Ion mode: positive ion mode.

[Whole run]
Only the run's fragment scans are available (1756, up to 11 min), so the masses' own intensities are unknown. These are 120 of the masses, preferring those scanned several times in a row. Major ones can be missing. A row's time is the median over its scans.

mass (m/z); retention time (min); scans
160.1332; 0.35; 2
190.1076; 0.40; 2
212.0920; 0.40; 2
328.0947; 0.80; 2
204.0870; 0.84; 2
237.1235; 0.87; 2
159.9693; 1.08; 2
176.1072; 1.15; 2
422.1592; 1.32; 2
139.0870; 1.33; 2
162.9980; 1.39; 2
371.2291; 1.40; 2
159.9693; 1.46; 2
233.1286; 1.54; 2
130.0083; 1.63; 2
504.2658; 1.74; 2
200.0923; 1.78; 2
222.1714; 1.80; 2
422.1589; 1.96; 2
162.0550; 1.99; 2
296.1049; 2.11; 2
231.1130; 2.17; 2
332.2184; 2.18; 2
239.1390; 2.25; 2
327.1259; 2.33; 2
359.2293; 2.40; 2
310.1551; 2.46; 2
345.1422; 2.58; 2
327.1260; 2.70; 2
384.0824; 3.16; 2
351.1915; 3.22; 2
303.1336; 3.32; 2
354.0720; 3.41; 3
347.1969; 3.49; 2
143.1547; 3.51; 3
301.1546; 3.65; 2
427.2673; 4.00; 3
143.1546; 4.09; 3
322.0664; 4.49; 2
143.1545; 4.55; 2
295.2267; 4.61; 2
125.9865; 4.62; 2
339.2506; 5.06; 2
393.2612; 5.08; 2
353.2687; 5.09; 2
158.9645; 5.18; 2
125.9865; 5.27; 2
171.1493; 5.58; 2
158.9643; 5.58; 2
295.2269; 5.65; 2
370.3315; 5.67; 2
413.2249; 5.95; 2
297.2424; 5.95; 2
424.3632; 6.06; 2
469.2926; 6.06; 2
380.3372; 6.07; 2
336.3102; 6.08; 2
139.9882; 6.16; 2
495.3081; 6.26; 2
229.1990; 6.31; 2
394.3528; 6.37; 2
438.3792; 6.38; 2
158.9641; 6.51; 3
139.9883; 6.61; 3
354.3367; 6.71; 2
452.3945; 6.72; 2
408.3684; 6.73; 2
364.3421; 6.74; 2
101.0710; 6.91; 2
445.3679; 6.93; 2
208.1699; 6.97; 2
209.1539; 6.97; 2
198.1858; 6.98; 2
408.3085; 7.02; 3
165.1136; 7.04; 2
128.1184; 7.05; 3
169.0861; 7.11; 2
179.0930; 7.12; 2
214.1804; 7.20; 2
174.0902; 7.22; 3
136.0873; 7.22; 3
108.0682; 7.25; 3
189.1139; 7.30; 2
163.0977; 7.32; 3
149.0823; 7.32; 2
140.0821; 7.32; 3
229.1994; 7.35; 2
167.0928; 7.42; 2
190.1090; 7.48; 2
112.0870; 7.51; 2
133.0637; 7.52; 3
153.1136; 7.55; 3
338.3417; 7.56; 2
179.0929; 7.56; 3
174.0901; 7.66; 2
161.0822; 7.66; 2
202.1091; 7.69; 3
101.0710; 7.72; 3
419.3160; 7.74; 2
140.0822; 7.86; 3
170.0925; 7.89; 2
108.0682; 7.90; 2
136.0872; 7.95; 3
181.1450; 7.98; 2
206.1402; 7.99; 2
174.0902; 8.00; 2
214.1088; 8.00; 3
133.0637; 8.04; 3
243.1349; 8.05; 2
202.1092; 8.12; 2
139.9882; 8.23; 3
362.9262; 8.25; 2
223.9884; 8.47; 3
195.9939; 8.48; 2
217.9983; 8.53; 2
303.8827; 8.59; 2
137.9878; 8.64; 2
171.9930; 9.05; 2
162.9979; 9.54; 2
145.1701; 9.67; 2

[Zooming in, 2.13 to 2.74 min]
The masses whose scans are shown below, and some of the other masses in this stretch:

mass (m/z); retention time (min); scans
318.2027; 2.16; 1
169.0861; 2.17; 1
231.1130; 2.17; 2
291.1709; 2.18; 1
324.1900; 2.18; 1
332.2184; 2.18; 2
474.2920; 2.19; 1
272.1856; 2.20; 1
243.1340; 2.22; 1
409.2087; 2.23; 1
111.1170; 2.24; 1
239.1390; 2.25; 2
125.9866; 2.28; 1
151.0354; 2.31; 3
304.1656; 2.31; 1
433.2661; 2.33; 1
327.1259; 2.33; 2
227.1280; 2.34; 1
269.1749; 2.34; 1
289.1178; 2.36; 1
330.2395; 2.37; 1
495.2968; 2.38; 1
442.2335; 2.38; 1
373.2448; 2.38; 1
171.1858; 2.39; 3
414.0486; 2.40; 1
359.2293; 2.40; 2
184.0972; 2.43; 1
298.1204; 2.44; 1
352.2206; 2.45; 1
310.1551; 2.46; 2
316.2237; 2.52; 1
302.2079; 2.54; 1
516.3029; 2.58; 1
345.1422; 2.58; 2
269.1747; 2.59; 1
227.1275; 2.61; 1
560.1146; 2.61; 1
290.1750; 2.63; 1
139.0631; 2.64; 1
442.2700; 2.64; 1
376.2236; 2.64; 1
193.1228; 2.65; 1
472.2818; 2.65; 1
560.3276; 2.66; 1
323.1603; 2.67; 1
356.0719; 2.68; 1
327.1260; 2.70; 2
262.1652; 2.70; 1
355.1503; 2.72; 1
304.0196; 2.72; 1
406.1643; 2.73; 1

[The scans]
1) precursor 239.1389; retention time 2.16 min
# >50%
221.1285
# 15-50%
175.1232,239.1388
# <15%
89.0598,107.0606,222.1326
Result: Likely formula C12H18N2O3 ([M+H]+, ion C12H19N2O3+). Confidence 0.96.
Peak formulas, by exact mass:
- 107.0606: C6H7N2+
- 175.1232: C11H15N2+ (loss of CH2O2 + H2O)
- 221.1285: C12H17N2O2+ (loss of H2O)
- 239.1388: C12H19N2O3+ (precursor)

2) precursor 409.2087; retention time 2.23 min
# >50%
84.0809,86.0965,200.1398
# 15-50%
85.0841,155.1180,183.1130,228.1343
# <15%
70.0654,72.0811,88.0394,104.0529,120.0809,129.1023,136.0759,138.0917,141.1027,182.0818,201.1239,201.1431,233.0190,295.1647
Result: [M+H]+ of C19H28N4O6; a weak lead is Asn-Ile-Tyr, CCC(C)C(NC(=O)C(N)CC(N)=O)C(=O)NC(Cc1ccc(O)cc1)C(=O)O or something close to it. Confidence 0.52.
Peak formulas, by exact mass:
- 70.0654: C4H8N+
- 72.0811: C4H10N+
- 84.0809: C5H10N+
- 86.0965: C5H12N+
- 88.0394: C3H6NO2+
- 120.0809: C8H10N+
- 129.1023: C6H13N2O+
- 136.0759: C8H10NO+
- 138.0917: C8H12NO+
- 141.1027: C7H13N2O+
- 155.1180: C8H15N2O+
- 182.0818: C9H12NO3+
- 183.1130: C9H15N2O2+
- 200.1398: C9H18N3O2+
- 201.1239: C9H17N2O3+
- 228.1343: C10H18N3O3+
- 295.1647: C15H23N2O4+
Chance of each structure for C19H28N4O6 [M+H]+:
- Asn-Ile-Tyr, CCC(C)C(NC(=O)C(N)CC(N)=O)C(=O)NC(Cc1ccc(O)cc1)C(=O)O: 0.17
- Asn-Leu-Tyr, CC(C)CC(NC(=O)C(N)CC(N)=O)C(=O)NC(Cc1ccc(O)cc1)C(=O)O: 0.04
- Ile-Asn-Tyr, CCC(C)C(N)C(=O)NC(CC(N)=O)C(=O)NC(Cc1ccc(O)cc1)C(=O)O: 0.04
- something else: 0.75

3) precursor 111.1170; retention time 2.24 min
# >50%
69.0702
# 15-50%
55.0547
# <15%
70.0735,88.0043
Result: Likely formula C8H16O ([M+H-H2O]+, ion C8H15+). This scan alone may not settle the call. Confidence 0.85.
Peak formulas, by exact mass:
- 55.0547: C4H7+ (loss of C4H8)
- 69.0702: C5H9+ (loss of C3H6)
Chance of each structure for C8H16O [M+H-H2O]+:
- 1-Octen-3-ol, C=CC(O)CCCCC: 0.22
- something else: 0.78

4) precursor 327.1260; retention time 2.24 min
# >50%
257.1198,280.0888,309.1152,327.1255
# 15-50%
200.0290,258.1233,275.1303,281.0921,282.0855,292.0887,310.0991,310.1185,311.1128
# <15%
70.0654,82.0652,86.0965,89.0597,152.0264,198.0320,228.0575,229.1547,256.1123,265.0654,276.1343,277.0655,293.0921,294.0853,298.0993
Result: [M+H]+ of C19H19ClN2O; a weak lead is OC1Cc2cccnc2C(=C2CCNCC2)c2ccc(Cl)cc21 or something close to it. Confidence 0.51.
Peak formulas, by exact mass:
- 70.0654: C4H8N+
- 82.0652: C5H8N+
- 86.0965: C5H12N+
- 152.0264: C8H7ClN+
- 228.0575: C14H11ClN+ (loss of C5H9NO)
- 257.1198: C19H15N+•
- 280.0888: C18H15ClN+ (loss of CH5NO)
- 292.0887: C19H15ClN+ (loss of H2O + NH3)
- 298.0993: C18H17ClNO+ (loss of CH3N)
- 309.1152: C19H18ClN2+ (loss of H2O)
- 310.0991: C19H17ClNO+ (loss of NH3)
- 327.1255: C19H20ClN2O+ (precursor)
Chance of each structure for C19H19ClN2O [M+H]+:
- OC1Cc2cccnc2C(=C2CCNCC2)c2ccc(Cl)cc21: 0.11
- OC1Cc2cc(Cl)ccc2C(=C2CCNCC2)c2ncccc21: 0.09
- [O-][n+]1cccc2c1C(=C1CCNCC1)c1ccc(Cl)cc1CC2: 0.04
- OC1(C2CCNCC2)c2ccc(Cl)cc2C=Cc2cccnc21: 0.03
- something else: 0.73

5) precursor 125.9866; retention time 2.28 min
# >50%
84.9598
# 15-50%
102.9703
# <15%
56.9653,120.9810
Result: Probably not a sample metabolite as such: calcium adduct ion, CaC3H4NO2+. Confidence 0.65.

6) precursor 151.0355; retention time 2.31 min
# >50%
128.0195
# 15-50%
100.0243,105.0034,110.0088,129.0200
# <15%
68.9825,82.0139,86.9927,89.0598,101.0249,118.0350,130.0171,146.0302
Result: Probably not a sample metabolite as such: magnesium adduct ion, MgC5H7N2O2+. Confidence 0.79.

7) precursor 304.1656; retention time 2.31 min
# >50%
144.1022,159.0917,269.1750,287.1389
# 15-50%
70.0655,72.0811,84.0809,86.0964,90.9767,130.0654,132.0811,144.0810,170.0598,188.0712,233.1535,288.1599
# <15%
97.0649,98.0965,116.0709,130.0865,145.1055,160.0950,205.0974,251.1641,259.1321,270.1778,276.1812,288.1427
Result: [M+H]+ of C16H21N3O3; a weak lead is Val-trp, CC(C)C(N)C(=O)NC(Cc1c[nH]c2ccccc12)C(=O)O or something close to it. Confidence 0.68.
Peak formulas, by exact mass:
- 70.0655: C4H8N+
- 72.0811: C4H10N+
- 84.0809: C5H10N+
- 86.0964: C5H12N+
- 97.0649: C6H9O+
- 98.0965: C6H12N+
- 116.0709: C5H10NO2+
- 130.0654: C9H8N+
- 130.0865: C6H12NO2+
- 132.0811: C9H10N+
- 144.0810: C10H10N+
- 144.1022: C7H14NO2+
- 159.0917: C10H11N2+
- 170.0598: C11H8NO+
- 188.0712: C11H10NO2+
- 205.0974: C11H13N2O2+ (loss of C5H9NO)
- 233.1535: C15H21O2+ (loss of CHN3O)
- 251.1641: C13H21N3O2+•
- 259.1321: C14H17N3O2+•
- 287.1389: C16H19N2O3+ (loss of NH3)

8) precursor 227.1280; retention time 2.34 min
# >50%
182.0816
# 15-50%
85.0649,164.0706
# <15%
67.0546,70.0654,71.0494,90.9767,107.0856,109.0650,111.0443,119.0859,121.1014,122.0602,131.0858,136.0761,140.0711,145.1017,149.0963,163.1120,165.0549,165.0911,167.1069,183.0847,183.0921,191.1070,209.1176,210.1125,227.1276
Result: Best ion formula, uncertain: C12H19O4+. Some main peaks are unassigned, so the spectrum may be mixed.

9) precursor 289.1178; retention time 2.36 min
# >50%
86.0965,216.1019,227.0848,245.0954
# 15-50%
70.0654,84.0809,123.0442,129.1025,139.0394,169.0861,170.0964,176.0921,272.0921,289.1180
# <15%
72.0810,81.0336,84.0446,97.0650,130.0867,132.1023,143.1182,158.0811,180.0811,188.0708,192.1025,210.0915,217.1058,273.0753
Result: Likely formula C15H16N2O4 ([M+H]+, ion C15H17N2O4+). Confidence 0.92.
Peak formulas, by exact mass:
- 70.0654: C4H8N+
- 72.0810: C4H10N+
- 81.0336: C5H5O+
- 84.0446: C4H6NO+
- 84.0809: C5H10N+
- 86.0965: C5H12N+
- 97.0650: C6H9O+
- 123.0442: C7H7O2+
- 130.0867: C6H12NO2+
- 139.0394: C7H7O3+
- 158.0811: C7H12NO3+
- 169.0861: C9H13O3+
- 170.0964: C12H12N+
- 180.0811: C13H10N+
- 188.0708: C11H10NO2+
- 192.1025: C11H14NO2+ (loss of C4H3NO2)
- 210.0915: C14H12NO+ (loss of CH5NO3)
- 216.1019: C13H14NO2+ (loss of C2H3NO2)
- 272.0921: C15H14NO4+ (loss of NH3)
- 289.1180: C15H17N2O4+ (precursor)
Chance of each structure for C15H16N2O4 [M+H]+:
- O=C(O)CCC1NC(C(=O)O)Cc2c1[nH]c1ccccc21: 0.50
- O=C(O)CCC1(C(=O)O)NCCc2c1[nH]c1ccccc21: 0.05
- something else: 0.45

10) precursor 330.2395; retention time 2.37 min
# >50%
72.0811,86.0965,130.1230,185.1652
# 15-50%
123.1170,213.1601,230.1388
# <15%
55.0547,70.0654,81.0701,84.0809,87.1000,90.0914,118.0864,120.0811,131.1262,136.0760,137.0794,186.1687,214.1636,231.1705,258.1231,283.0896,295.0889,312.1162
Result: Likely formula C16H31N3O4 ([M+H]+, ion C16H32N3O4+). Confidence 0.95.
Peak formulas, by exact mass:
- 55.0547: C4H7+
- 70.0654: C4H8N+
- 72.0811: C4H10N+
- 81.0701: C6H9+
- 84.0809: C5H10N+
- 86.0965: C5H12N+
- 90.0914: C4H12NO+
- 118.0864: C5H12NO2+
- 120.0811: C8H10N+
- 123.1170: C9H15+
- 130.1230: C7H16NO+
- 136.0760: C8H10NO+
- 185.1652: C10H21N2O+
- 213.1601: C11H21N2O2+
- 230.1388: C11H20NO4+
- 231.1705: C11H23N2O3+ (loss of C5H9NO)
Chance of each structure for C16H31N3O4 [M+H]+:
- Leu-Val-Val, CC(C)CC(N)C(=O)NC(C(=O)NC(C(=O)O)C(C)C)C(C)C: 0.11
- Ile-Val-Val, CCC(C)C(N)C(=O)NC(C(=O)NC(C(=O)O)C(C)C)C(C)C: 0.05
- Val-Ile-Val, CCC(C)C(NC(=O)C(N)C(C)C)C(=O)NC(C(=O)O)C(C)C: 0.05
- Val-Leu-Val, CC(C)CC(NC(=O)C(N)C(C)C)C(=O)NC(C(=O)O)C(C)C: 0.03
- something else: 0.76

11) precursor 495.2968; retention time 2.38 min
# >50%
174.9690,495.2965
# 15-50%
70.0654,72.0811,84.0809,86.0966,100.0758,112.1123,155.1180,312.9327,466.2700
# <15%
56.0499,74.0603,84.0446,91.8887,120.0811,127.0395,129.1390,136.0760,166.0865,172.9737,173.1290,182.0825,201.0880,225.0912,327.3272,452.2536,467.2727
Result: Likely formula C28H38N4O4 ([M+H]+, ion C28H39N4O4+). This scan alone may not settle the call. Confidence 0.87.
Peak formulas, by exact mass:
- 56.0499: C3H6N+
- 70.0654: C4H8N+
- 72.0811: C4H10N+
- 74.0603: C3H8NO+
- 84.0446: C4H6NO+
- 84.0809: C5H10N+
- 86.0966: C5H12N+
- 100.0758: C5H10NO+
- 112.1123: C7H14N+
- 120.0811: C8H10N+
- 127.0395: C6H7O3+
- 129.1390: C7H17N2+
- 136.0760: C8H10NO+
- 155.1180: C8H15N2O+
- 166.0865: C9H12NO2+
- 173.1290: C8H17N2O2+
- 201.0880: C8H13N2O4+
- 225.0912: C15H13O2+
- 452.2536: C26H34N3O4+ (loss of C2H5N)
- 466.2700: C27H36N3O4+ (loss of CH3N)
- 495.2965: C28H39N4O4+ (precursor)
Chance of each structure for C28H38N4O4 [M+H]+:
- O=C1CC2NCCCNCCCCN(CCCN1)C(=O)CCc1ccc(O)c(c1)Oc1ccc2cc1 (in silico): 0.10
- O=C1CC(c2ccc(O)cc2)NCCCNCCCCN(C(=O)C=Cc2ccc(O)cc2)CCCN1: 0.03
- something else: 0.87

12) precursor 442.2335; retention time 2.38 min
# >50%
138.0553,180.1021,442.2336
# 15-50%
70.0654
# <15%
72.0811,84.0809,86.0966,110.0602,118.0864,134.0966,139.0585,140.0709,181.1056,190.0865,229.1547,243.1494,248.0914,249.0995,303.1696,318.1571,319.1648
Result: Best ion formula, uncertain: C24H32N3O5+. Another ion of the same compound would help confirm this. Confidence 0.71.
Peak formulas, by exact mass:
- 70.0654: C4H8N+
- 72.0811: C4H10N+
- 84.0809: C5H10N+
- 86.0966: C5H12N+
- 110.0602: C6H8NO+
- 118.0864: C5H12NO2+
- 134.0966: C9H12N+
- 138.0553: C7H8NO2+
- 140.0709: C7H10NO2+
- 180.1021: C10H14NO2+
- 190.0865: C11H12NO2+
- 229.1547: C11H21N2O3+
- 243.1494: C15H19N2O+
- 248.0914: C13H14NO4+
- 319.1648: C17H23N2O4+
- 442.2336: C24H32N3O5+ (precursor)

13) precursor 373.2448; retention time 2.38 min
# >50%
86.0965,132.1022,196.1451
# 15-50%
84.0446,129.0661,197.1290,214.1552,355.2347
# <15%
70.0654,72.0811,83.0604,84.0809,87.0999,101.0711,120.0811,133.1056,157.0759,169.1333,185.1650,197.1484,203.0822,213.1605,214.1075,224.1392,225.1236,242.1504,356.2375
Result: Likely formula C17H32N4O5 ([M+H]+, ion C17H33N4O5+). Confidence 0.96.
Peak formulas, by exact mass:
- 70.0654: C4H8N+
- 72.0811: C4H10N+
- 83.0604: C4H7N2+
- 84.0446: C4H6NO+
- 84.0809: C5H10N+
- 86.0965: C5H12N+
- 101.0711: C4H9N2O+
- 120.0811: C8H10N+
- 129.0661: C5H9N2O2+
- 132.1022: C6H14NO2+
- 157.0759: C10H9N2+
- 169.1333: C9H17N2O+
- 185.1650: C10H21N2O+
- 196.1451: C10H18N3O+
- 197.1290: C10H17N2O2+
- 203.0822: C11H11N2O2+
- 213.1605: C11H21N2O2+
- 214.1075: C10H16NO4+
- 214.1552: C10H20N3O2+
- 224.1392: C11H18N3O2+
- 225.1236: C11H17N2O3+
- 242.1504: C11H20N3O3+
- 355.2347: C17H31N4O4+ (loss of H2O)
Chance of each structure for C17H32N4O5 [M+H]+:
- Gln-Ile-Leu, CCC(C)C(NC(=O)C(N)CCC(N)=O)C(=O)NC(CC(C)C)C(=O)O: 0.08
- Gln-Leu-Ile, CCC(C)C(NC(=O)C(CC(C)C)NC(=O)C(N)CCC(N)=O)C(=O)O: 0.05
- Gln-Leu-Leu, CC(C)CC(NC(=O)C(CC(C)C)NC(=O)C(N)CCC(N)=O)C(=O)O: 0.05
- something else: 0.82

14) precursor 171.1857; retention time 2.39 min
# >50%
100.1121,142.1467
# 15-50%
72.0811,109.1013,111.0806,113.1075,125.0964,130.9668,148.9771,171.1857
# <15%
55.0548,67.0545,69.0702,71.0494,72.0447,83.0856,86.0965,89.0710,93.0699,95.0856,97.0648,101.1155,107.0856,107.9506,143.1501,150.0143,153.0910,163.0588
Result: Likely formula C10H22N2 ([M+H]+, ion C10H23N2+). Confidence 0.84.
Peak formulas, by exact mass:
- 55.0548: C4H7+
- 67.0545: C5H7+
- 69.0702: C5H9+
- 72.0811: C4H10N+ (loss of C6H13N)
- 83.0856: C6H11+ (loss of C4H12N2)
- 86.0965: C5H12N+ (loss of C5H11N)
- 93.0699: C7H9+
- 100.1121: C6H14N+ (loss of C4H9N)
- 113.1075: C6H13N2+ (loss of C4H10)
- 171.1857: C10H23N2+ (precursor)

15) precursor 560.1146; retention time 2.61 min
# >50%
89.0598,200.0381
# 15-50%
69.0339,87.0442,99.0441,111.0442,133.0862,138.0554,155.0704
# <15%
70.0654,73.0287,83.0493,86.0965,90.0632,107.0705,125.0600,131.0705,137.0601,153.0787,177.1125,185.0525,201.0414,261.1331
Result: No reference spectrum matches. No formula scored well. By mass alone: 155.0704 C8H11O3+, 138.0554 C7H8NO2+, 133.0862 C6H13O3+, 125.0600 C7H9O2+, 111.0442 C6H7O2+, 99.0441 C5H7O2+, 89.0598 C4H9O2+, 87.0442 C4H7O2+, 86.0965 C5H12N+, 83.0493 C5H7O+, 73.0287 C3H5O2+, 70.0654 C4H8N+, 69.0339 C4H5O+.

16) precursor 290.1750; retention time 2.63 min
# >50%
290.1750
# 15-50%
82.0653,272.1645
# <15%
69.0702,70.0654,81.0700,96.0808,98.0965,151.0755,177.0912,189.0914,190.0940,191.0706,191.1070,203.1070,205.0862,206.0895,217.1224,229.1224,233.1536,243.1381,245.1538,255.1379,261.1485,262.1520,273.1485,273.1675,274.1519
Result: C17H23NO3, [M+H]+: COc1cc2c(cc1OC)C(=O)C(CC1CCNCC1)C2 or an isomer (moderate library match).
Peak formulas, by exact mass:
- 82.0653: C5H8N+
- 96.0808: C6H10N+
- 151.0755: C9H11O2+
- 189.0914: C12H13O2+
- 205.0862: C12H13O3+ (loss of C5H11N)
- 229.1224: C15H17O2+ (loss of C2H7NO)
- 255.1379: C17H19O2+ (loss of H2O + NH3)
- 261.1485: C16H21O3+ (loss of CH3N)
- 272.1645: C17H22NO2+ (loss of H2O)
- 273.1485: C17H21O3+ (loss of NH3)
- 290.1750: C17H24NO3+ (precursor)

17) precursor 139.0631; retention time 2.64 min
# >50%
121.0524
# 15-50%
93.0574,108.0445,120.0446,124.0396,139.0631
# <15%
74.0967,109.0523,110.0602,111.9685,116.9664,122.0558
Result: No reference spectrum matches. No formula scored well. Mass differences fit H2O to 121.0524, CH2O2 to 93.0574. By mass alone: 124.0396 C6H6NO2+, 108.0445 C6H6NO+.

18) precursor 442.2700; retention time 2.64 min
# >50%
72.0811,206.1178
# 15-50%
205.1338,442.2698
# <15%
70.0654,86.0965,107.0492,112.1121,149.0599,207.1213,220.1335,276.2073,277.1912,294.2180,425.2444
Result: Likely formula C25H35N3O4 ([M+H]+, ion C25H36N3O4+). Confidence 0.95. Likely class: Phenols.
Peak formulas, by exact mass:
- 70.0654: C4H8N+
- 72.0811: C4H10N+
- 86.0965: C5H12N+
- 107.0492: C7H7O+
- 112.1121: C7H14N+
- 149.0599: C9H9O2+
- 205.1338: C12H17N2O+
- 206.1178: C12H16NO2+
- 220.1335: C13H18NO2+
- 276.2073: C16H26N3O+
- 277.1912: C16H25N2O2+
- 294.2180: C16H28N3O2+
- 425.2444: C25H33N2O4+ (loss of NH3)
- 442.2698: C25H36N3O4+ (precursor)
Chance of each structure for C25H35N3O4 [M+H]+:
- NCCCCN(CCCNC(=O)CCc1ccc(O)cc1)C(=O)CCc1ccc(O)cc1 (in silico): 0.17
- O=C(CCc1ccc(O)cc1)NCCCCNCCCNC(=O)CCc1ccc(O)cc1 (in silico): 0.03
- something else: 0.80

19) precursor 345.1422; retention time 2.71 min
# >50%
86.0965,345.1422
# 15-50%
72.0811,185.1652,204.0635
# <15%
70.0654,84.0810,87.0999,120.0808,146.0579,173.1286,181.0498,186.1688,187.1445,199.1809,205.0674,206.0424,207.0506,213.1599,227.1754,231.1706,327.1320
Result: Best ion formula, uncertain: C16H22N2NaO5+. Another ion of the same compound would help confirm this. Confidence 0.72.
Peak formulas, by exact mass:
- 70.0654: C4H8N+
- 72.0811: C4H10N+
- 84.0810: C5H10N+
- 86.0965: C5H12N+
- 120.0808: C8H10N+
- 146.0579: C7H9NNaO+
- 173.1286: C8H17N2O2+
- 181.0498: C9H9O4+
- 187.1445: C9H19N2O2+
- 204.0635: C9H11NNaO3+
- 206.0424: C8H9NNaO4+
- 207.0506: C8H10NNaO4+•
- 327.1320: C16H20N2NaO4+ (loss of H2O)
- 345.1422: C16H22N2NaO5+ (precursor)

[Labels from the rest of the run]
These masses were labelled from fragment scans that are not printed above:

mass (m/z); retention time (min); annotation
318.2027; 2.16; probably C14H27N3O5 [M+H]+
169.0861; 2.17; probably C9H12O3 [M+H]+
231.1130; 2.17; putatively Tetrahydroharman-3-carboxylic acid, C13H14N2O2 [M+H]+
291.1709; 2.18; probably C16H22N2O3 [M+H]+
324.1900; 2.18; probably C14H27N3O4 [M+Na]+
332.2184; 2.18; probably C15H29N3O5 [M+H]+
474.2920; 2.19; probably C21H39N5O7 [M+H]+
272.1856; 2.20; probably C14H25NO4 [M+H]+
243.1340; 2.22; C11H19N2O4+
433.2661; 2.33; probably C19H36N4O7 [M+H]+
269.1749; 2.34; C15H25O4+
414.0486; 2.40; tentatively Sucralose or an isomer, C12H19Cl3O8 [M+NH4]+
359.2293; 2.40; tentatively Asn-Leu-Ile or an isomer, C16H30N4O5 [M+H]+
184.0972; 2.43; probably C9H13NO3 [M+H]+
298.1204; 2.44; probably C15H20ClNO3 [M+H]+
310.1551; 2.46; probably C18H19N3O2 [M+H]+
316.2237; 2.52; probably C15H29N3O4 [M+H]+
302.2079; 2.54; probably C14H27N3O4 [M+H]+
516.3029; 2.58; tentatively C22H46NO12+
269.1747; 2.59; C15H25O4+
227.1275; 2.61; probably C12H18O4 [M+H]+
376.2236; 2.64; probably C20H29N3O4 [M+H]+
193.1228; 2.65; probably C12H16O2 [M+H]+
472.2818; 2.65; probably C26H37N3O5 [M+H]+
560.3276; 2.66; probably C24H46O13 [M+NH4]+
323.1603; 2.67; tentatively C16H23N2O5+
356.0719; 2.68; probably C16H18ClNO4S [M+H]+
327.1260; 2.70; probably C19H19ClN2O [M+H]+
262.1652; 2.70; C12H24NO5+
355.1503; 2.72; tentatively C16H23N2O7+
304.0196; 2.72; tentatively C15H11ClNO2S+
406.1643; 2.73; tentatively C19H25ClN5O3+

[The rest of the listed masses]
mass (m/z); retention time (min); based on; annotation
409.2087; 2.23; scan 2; tentatively Asn-Ile-Tyr or an isomer, C19H28N4O6 [M+H]+
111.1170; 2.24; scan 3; probably C8H16O [M+H-H2O]+
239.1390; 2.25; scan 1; probably C12H18N2O3 [M+H]+
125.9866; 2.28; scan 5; probably a calcium adduct ion
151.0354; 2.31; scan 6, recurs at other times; probably a magnesium adduct ion (perhaps background, or a peak's tail)
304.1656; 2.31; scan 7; tentatively Val-trp or an isomer, C16H21N3O3 [M+H]+
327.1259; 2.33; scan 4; tentatively OC1Cc2cccnc2C(=C2CCNCC2)c2ccc(Cl)cc21 or an isomer, C19H19ClN2O [M+H]+
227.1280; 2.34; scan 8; tentatively C12H19O4+ (the spectrum may be mixed)
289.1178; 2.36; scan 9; probably C15H16N2O4 [M+H]+
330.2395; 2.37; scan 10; probably C16H31N3O4 [M+H]+
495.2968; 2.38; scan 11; probably C28H38N4O4 [M+H]+
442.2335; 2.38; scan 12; tentatively C24H32N3O5+
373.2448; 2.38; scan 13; probably C17H32N4O5 [M+H]+
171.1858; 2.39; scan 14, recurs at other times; probably C10H22N2 [M+H]+ (perhaps background, or a peak's tail)
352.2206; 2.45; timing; probably [M+Na]+ of the molecule that gives 330.2395 (C16H31N3O4)
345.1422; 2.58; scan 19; tentatively C16H22N2NaO5+
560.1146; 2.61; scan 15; unknown
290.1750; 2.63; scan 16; tentatively COc1cc2c(cc1OC)C(=O)C(CC1CCNCC1)C2 or an isomer, C17H23NO3 [M+H]+
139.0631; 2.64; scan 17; unknown
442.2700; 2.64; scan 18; probably C25H35N3O4 [M+H]+

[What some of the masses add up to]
- At 2.37 min, 2 masses probably come from one molecule, C16H31N3O4: 330.2395 [M+H]+ and 352.2206 [M+Na]+.